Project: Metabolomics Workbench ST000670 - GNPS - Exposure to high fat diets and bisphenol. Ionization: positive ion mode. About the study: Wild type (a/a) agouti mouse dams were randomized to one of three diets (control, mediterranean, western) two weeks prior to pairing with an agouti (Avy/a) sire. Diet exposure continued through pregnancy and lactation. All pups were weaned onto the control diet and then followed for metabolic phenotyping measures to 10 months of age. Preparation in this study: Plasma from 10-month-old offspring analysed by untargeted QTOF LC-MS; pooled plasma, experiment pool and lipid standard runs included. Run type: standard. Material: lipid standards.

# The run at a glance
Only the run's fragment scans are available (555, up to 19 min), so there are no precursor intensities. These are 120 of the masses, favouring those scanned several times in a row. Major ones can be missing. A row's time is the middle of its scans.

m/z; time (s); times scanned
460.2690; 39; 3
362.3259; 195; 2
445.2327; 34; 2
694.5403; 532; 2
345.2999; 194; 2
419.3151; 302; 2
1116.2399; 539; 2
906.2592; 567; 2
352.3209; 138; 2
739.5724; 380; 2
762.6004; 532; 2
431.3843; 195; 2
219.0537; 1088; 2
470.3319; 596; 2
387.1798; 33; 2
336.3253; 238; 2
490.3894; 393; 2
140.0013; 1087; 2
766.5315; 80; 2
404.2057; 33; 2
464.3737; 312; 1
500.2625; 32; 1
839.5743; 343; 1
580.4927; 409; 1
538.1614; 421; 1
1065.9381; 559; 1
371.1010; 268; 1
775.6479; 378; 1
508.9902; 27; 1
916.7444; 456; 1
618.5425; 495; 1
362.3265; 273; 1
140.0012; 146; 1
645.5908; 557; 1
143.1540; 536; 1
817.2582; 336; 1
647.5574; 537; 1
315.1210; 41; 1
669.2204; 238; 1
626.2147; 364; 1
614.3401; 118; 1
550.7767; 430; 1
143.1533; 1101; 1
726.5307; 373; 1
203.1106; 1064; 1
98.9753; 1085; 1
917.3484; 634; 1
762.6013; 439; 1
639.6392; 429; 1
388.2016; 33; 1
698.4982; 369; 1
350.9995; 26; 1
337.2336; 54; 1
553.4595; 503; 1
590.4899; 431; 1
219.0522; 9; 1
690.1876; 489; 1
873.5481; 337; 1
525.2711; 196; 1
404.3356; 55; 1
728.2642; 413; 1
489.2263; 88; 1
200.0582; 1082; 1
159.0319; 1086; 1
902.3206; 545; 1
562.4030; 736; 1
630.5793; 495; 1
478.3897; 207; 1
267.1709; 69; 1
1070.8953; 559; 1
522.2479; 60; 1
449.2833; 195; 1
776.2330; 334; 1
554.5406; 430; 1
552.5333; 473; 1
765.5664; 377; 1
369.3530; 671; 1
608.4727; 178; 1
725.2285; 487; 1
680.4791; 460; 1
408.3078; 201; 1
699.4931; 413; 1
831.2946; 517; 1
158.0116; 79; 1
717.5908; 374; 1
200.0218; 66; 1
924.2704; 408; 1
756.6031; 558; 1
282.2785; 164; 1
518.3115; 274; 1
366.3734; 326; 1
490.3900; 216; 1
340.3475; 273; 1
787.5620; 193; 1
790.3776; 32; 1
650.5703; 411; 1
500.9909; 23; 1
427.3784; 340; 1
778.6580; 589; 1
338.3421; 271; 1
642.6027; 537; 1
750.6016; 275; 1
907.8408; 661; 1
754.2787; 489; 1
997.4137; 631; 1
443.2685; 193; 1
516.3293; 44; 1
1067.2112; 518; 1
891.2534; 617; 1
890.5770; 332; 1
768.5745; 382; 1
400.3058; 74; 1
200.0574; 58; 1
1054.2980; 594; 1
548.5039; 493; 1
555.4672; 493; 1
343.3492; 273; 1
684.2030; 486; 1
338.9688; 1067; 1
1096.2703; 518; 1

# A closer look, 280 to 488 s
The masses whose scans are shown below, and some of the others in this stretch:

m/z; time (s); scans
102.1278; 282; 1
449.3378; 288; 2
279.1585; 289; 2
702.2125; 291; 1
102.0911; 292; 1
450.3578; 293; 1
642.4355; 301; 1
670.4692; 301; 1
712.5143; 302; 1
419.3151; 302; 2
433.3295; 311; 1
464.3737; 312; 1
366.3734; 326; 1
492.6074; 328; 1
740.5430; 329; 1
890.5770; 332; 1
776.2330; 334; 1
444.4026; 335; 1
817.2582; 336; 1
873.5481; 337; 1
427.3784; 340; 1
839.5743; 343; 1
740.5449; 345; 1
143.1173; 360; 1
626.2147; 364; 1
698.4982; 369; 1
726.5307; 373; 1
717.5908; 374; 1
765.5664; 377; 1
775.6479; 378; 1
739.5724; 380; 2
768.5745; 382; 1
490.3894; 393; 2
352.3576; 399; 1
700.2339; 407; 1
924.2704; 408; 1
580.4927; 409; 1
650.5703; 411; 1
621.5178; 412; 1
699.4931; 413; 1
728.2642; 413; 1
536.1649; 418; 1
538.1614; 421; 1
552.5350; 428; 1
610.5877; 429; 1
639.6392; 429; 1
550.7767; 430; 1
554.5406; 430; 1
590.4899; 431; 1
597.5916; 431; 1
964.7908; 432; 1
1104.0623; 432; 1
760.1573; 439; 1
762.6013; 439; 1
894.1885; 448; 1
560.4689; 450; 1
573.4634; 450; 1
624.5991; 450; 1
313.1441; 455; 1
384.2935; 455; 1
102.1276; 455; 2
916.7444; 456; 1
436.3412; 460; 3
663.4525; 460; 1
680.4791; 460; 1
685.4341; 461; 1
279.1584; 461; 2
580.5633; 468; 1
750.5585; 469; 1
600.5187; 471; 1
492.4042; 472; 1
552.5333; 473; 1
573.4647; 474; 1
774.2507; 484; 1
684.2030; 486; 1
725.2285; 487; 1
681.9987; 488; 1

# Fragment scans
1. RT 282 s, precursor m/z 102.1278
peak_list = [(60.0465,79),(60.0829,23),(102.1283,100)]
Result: Tentative composition C6H16N+.

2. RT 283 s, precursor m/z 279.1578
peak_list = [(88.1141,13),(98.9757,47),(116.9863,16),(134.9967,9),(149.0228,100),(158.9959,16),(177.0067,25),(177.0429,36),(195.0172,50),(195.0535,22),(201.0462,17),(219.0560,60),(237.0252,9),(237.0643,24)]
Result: Ion C16H23O4+, likely [M+H]+ of C16H22O4; structure open. Much of the strong signal is not assigned to this ion.

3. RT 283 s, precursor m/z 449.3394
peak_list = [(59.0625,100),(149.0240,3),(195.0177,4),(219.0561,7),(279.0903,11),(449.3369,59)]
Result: Tentative composition C26H50KO3+. Another ion of the same compound would help confirm this. Much of the strong signal is not assigned to this ion.

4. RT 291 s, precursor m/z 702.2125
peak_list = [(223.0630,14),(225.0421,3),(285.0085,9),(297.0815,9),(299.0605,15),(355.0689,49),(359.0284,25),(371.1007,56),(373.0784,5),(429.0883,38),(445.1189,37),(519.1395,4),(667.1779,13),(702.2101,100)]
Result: Reads as siloxane background ion.

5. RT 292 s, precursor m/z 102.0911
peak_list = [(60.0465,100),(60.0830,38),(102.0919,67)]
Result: Tentative composition C5H12NO+.

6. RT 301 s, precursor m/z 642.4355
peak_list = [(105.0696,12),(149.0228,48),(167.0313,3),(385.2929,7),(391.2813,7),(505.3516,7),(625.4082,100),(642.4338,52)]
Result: Neutral losses: NH3 to 625.4082. Low-mass fragments fit 105.0696 C8H9+.

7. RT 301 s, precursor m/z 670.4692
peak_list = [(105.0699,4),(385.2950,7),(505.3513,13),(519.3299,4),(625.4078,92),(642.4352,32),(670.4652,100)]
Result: Neutral losses: C2H4 to 642.4352, C2H7N to 625.4078. Ranked ion formulas (unconfirmed): C40H64NO7+, score 0.64. If right, neutral C40H63NO7, [M+H]+. If C40H64NO7+: fragment formulas: 642.4352 C38H60NO7+, 625.4078 C38H57O7+, 519.3299 C30H47O7+, 505.3513 C30H49O6+, 385.2950 C22H41O5+, 105.0699 C8H9+.

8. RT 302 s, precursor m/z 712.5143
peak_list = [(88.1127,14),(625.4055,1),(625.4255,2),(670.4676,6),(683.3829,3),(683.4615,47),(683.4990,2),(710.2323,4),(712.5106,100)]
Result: Neutral losses: C3H6 to 670.4676. Low-mass fragments fit 88.1127 C5H14N+.

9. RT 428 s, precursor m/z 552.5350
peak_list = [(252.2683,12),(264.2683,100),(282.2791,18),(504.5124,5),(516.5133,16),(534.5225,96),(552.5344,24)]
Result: The fragments point to ceramide: Cer 18:1;O2/17:0, C35H69NO3, [M+H]+.
Fragment ions:
- 252.2683 C17H34N+
- 264.2683 C18H34N+
- 282.2791 C18H36NO+
- 504.5124 C34H66NO+ (loss of CH4O2)
- 516.5133 C35H66NO+ (loss of 2 H2O)
- 534.5225 C35H68NO2+ (loss of H2O)
- 552.5344 C35H70NO3+ precursor

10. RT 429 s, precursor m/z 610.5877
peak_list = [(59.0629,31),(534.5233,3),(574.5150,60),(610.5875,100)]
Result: Reads as inorganic or metal-containing ion.

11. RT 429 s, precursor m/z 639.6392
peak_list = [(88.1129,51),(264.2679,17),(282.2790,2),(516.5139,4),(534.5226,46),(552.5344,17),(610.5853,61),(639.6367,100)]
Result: Reads as inorganic or metal-containing ion.

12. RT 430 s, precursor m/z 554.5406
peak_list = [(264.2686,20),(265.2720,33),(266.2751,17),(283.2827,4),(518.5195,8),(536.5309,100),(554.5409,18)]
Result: Tentative composition C35H70NO3+. The selected precursor is its M+2 isotope peak.

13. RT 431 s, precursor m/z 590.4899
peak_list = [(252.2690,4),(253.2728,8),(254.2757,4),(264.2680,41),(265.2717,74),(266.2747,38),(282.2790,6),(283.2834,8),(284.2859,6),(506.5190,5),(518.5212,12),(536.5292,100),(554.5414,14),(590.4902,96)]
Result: Appears at about the same time as scan 9, and the two masses fit one molecule, C35H69NO3, as [M+H]+ there and [M+K]+ here. That would make the ion C35H69KNO3+.

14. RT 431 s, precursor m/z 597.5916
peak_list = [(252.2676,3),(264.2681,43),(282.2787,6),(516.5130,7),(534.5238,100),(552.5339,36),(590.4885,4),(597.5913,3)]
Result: Likely the lipid Cer 37:1;O2 (C37H73NO3, [M+NH4]+).
Fragment ions:
- 264.2681 C18H34N+
- 282.2787 C18H36NO+
- 516.5130 C35H66NO+
- 534.5238 C35H68NO2+
- 552.5339 C35H70NO3+ (loss of C2H7N)
- 597.5913 C37H77N2O3+ precursor

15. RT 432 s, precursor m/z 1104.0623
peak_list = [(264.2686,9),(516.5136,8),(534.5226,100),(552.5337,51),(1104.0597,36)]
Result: Elutes with scan 9, and together they fit one molecule, C35H69NO3, as [M+H]+ there and [2M+H]+ here. The ion is then C70H139N2O6+.

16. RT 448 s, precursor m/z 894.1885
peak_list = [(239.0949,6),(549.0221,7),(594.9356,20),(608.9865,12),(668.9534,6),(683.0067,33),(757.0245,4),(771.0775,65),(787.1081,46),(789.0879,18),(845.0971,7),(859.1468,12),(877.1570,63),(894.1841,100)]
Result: Neutral losses: NH3 to 877.1570, H2O + NH3 to 859.1468.

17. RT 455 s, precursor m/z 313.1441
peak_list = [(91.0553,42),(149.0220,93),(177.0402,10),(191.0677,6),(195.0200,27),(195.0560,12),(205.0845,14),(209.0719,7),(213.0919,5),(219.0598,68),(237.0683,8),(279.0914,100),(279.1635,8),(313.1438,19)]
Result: Tentative composition C19H21O4+. Much of the strong signal is not assigned to this ion.

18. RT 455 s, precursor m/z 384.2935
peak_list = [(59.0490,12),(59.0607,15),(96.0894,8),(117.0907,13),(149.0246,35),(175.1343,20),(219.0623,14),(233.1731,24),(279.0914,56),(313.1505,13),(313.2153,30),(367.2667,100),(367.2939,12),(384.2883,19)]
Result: Neutral losses: NH3 to 367.2667. Low-mass fragments fit 59.0607 C2H7N2+, 59.0490 C3H7O+.

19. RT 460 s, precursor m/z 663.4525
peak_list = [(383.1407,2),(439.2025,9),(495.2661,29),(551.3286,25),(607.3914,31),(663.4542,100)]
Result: C42H63O4P, seen as [M+H]+. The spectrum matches Tris(2,4-di-tert-butylphenyl)phosphate, CC(C)(C)c1ccc(OP(=O)(Oc2ccc(C(C)(C)C)cc2C(C)(C)C)Oc2ccc(C(C)(C)C)cc2C(C)(C)C)c(C(C)(C)C)c1 (MSI level 2). Class: Organic acids and derivatives / Organic phosphoric acids and derivatives.
Fragment ions:
- 383.1407 C22H24O4P+
- 439.2025 C26H32O4P+
- 495.2661 C30H40O4P+ (loss of C12H24)
- 551.3286 C34H48O4P+ (loss of C8H16)
- 607.3914 C38H56O4P+ (loss of C4H8)
- 663.4542 C42H64O4P+ precursor

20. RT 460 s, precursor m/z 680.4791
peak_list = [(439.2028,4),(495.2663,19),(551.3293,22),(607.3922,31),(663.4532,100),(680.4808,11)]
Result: Comes out with scan 19, and together they fit one molecule, C42H63O4P, as [M+H]+ there and [M+NH4]+ here. Likely Tris(2,4-di-tert-butylphenyl)phosphate, CC(C)(C)c1ccc(OP(=O)(Oc2ccc(C(C)(C)C)cc2C(C)(C)C)Oc2ccc(C(C)(C)C)cc2C(C)(C)C)c(C(C)(C)C)c1 (C42H63O4P, [M+NH4]+). Likely class: Organic phosphoric acids and derivatives.
Structure candidates for C42H63O4P [M+NH4]+, most likely first:
- 0.73 Tris(2,4-di-tert-butylphenyl)phosphate, CC(C)(C)c1ccc(OP(=O)(Oc2ccc(C(C)(C)C)cc2C(C)(C)C)Oc2ccc(C(C)(C)C)cc2C(C)(C)C)c(C(C)(C)C)c1
- 0.04 tris(3,5-ditert-butylphenyl) phosphate, CC(C)(C)c1cc(OP(=O)(Oc2cc(C(C)(C)C)cc(C(C)(C)C)c2)Oc2cc(C(C)(C)C)cc(C(C)(C)C)c2)cc(C(C)(C)C)c1
- 0.23 something else
Fragment ions:
- 495.2663 C30H40O4P+ (loss of C12H27N)
- 551.3293 C34H48O4P+ (loss of C8H19N)
- 607.3922 C38H56O4P+ (loss of C4H11N)
- 663.4532 C42H64O4P+ (loss of NH3)
- 680.4808 C42H67NO4P+ precursor

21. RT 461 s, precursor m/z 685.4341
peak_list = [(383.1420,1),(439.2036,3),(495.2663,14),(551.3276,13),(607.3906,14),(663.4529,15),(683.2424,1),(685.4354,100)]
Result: Elutes with scan 19, and together they fit one molecule, C42H63O4P, as [M+H]+ there and [M+Na]+ here. Tentatively Tris(2,4-di-tert-butylphenyl)phosphate, CC(C)(C)c1ccc(OP(=O)(Oc2ccc(C(C)(C)C)cc2C(C)(C)C)Oc2ccc(C(C)(C)C)cc2C(C)(C)C)c(C(C)(C)C)c1 (C42H63O4P, [M+Na]+). Likely class: Organic phosphoric acids and derivatives.
Structure candidates for C42H63O4P [M+Na]+, most likely first:
- 0.63 Tris(2,4-di-tert-butylphenyl)phosphate, CC(C)(C)c1ccc(OP(=O)(Oc2ccc(C(C)(C)C)cc2C(C)(C)C)Oc2ccc(C(C)(C)C)cc2C(C)(C)C)c(C(C)(C)C)c1
- 0.05 tris(3,5-ditert-butylphenyl) phosphate, CC(C)(C)c1cc(OP(=O)(Oc2cc(C(C)(C)C)cc(C(C)(C)C)c2)Oc2cc(C(C)(C)C)cc(C(C)(C)C)c2)cc(C(C)(C)C)c1
- 0.32 something else
Fragment ions:
- 383.1420 C22H24O4P+
- 439.2036 C26H32O4P+
- 685.4354 C42H63NaO4P+ precursor

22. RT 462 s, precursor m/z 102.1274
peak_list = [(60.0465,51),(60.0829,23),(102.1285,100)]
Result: Tentative composition C6H16N+.

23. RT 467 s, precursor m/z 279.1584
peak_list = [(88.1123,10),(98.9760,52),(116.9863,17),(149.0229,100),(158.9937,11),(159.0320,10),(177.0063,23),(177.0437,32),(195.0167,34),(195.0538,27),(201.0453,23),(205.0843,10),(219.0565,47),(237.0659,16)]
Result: Ion C16H23O4+, likely [M+H]+ of C16H22O4; structure open. Much of the strong signal is not assigned to this ion.

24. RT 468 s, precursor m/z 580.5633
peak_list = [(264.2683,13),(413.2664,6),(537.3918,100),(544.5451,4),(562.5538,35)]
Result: Ion formula C37H74NO3+; adduct and structure open. Much of the strong signal is not assigned to this ion.

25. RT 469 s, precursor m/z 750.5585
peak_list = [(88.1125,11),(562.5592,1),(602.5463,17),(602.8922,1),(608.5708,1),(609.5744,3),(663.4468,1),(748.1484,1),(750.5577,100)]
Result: Low-mass fragments fit 88.1125 C5H14N+. Ranked ion formulas (unconfirmed): C40H82NO7P2+, score 0.15.

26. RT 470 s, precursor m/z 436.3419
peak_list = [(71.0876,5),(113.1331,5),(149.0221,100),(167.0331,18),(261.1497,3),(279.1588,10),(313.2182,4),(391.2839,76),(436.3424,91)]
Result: Tentative composition C26H46NO4+. This spectrum alone may not be enough to confirm it.
Fragment ions:
- 113.1331 C8H17+
- 167.0331 C8H7O4+
- 279.1588 C16H23O4+ (loss of C10H23N)
- 391.2839 C24H39O4+ (loss of C2H7N)
- 436.3424 C26H46NO4+ precursor

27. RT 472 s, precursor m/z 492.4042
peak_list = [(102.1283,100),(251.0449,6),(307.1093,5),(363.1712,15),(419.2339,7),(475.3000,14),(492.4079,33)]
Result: Tentative composition C30H54NO4+. A better scan would help confirm this.
Fragment ions:
- 102.1283 C6H16N+
- 492.4079 C30H54NO4+ precursor

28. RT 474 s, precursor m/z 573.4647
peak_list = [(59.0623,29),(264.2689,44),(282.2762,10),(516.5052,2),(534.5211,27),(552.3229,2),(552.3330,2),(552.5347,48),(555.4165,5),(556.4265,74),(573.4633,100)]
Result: Ion formula C35H66KO3+; adduct and structure open. Another ion of the same compound would help confirm this.

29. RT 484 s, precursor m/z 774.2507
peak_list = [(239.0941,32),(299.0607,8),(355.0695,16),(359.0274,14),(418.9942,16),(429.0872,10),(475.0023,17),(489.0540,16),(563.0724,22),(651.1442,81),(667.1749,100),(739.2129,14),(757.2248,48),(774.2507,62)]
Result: Neutral losses: NH3 to 757.2248, H2O + NH3 to 739.2129.

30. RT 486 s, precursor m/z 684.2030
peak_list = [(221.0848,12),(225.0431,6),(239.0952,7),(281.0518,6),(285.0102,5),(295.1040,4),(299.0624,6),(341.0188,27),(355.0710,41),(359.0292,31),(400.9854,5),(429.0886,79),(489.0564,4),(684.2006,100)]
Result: Reads as siloxane background ion.

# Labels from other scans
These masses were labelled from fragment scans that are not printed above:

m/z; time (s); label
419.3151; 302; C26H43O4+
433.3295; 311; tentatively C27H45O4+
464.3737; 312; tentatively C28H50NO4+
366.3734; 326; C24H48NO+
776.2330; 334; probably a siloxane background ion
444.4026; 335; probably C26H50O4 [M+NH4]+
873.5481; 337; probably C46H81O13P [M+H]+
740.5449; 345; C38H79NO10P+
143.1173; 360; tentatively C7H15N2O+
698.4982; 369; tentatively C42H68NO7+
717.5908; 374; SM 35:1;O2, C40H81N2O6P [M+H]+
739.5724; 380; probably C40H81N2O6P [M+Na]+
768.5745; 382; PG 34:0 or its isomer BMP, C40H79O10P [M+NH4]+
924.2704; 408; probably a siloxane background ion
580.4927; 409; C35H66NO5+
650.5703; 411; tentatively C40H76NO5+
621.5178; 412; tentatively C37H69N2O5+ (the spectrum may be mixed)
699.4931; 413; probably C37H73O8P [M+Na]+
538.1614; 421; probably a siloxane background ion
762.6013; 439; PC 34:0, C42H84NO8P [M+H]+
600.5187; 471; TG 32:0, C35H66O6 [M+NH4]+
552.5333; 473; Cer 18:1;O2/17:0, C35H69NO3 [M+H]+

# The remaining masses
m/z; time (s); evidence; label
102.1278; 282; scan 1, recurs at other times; tentatively C6H16N+ (perhaps background, or a peak's tail)
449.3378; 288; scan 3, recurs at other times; tentatively C26H50KO3+ (the spectrum may be mixed) (perhaps background, or a peak's tail)
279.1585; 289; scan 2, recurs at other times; probably C16H22O4 [M+H]+ (the spectrum may be mixed) (perhaps background, or a peak's tail)
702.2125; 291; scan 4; probably a siloxane background ion
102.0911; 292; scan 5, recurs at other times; tentatively C5H12NO+ (perhaps background, or a peak's tail)
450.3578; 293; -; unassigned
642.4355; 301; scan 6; unassigned
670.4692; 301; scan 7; unassigned
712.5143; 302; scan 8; unassigned
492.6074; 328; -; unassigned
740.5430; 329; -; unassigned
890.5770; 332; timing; probably [M+NH4]+ of the molecule that gives 873.5481 (C46H81O13P)
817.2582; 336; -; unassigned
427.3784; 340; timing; probably [M+H]+ of the molecule that gives 444.4026 (C26H50O4)
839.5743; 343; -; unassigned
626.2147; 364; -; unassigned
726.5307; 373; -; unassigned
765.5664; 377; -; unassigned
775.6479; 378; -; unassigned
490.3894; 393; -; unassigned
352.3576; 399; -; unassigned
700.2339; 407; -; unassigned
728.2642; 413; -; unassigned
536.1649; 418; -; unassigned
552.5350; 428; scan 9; Cer 18:1;O2/17:0, C35H69NO3 [M+H]+
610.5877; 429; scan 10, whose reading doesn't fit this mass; unassigned
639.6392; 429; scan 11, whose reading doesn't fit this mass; unassigned
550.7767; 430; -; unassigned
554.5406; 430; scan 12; perhaps an isotope peak of C35H70NO3+
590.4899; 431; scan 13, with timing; probably [M+K]+ of the molecule that gives 552.5350 (Cer 18:1;O2/17:0)
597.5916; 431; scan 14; likely Cer 37:1;O2, C37H73NO3 [M+NH4]+
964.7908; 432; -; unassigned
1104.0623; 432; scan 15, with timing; probably [2M+H]+ of the molecule that gives 552.5350 (Cer 18:1;O2/17:0)
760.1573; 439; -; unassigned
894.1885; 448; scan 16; unassigned
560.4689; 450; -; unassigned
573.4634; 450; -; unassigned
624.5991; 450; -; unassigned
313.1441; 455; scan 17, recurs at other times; tentatively C19H21O4+ (the spectrum may be mixed) (perhaps background, or a peak's tail)
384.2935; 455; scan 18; unassigned
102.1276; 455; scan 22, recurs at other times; tentatively C6H16N+ (perhaps background, or a peak's tail)
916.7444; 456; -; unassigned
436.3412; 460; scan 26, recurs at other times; tentatively C26H46NO4+ (perhaps background, or a peak's tail)
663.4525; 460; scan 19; putatively Tris(2,4-di-tert-butylphenyl)phosphate, C42H63O4P [M+H]+, usually a lab contaminant
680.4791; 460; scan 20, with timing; probably [M+NH4]+ of the molecule that gives 663.4525 (putatively Tris(2,4-di-tert-butylphenyl)phosphate), usually a lab contaminant
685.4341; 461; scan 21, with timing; probably [M+Na]+ of the molecule that gives 663.4525 (putatively Tris(2,4-di-tert-butylphenyl)phosphate), usually a lab contaminant
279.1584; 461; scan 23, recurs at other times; probably C16H22O4 [M+H]+ (the spectrum may be mixed) (perhaps background, or a peak's tail)
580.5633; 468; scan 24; probably C37H74NO3+ (the spectrum may be mixed)
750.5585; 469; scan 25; unassigned
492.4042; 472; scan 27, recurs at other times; tentatively C30H54NO4+ (perhaps background, or a peak's tail)
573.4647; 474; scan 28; probably C35H66KO3+
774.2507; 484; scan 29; unassigned
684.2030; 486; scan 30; probably a siloxane background ion
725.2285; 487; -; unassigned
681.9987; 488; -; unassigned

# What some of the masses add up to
- At 335 s, 2 masses probably come from one molecule, C26H50O4: 444.4026 [M+NH4]+ and 427.3784 [M+H]+.
- At 337 s, 2 masses probably come from one molecule, C46H81O13P: 873.5481 [M+H]+ and 890.5770 [M+NH4]+.
- At 428 s, 3 masses probably come from one molecule, Cer 18:1;O2/17:0 (C35H69NO3): 552.5350 [M+H]+, 590.4899 [M+K]+ and 1104.0623 [2M+H]+.
- At 460 s, 3 masses probably come from one molecule, putatively Tris(2,4-di-tert-butylphenyl)phosphate (C42H63O4P), usually a lab contaminant: 663.4525 [M+H]+, 685.4341 [M+Na]+ and 680.4791 [M+NH4]+.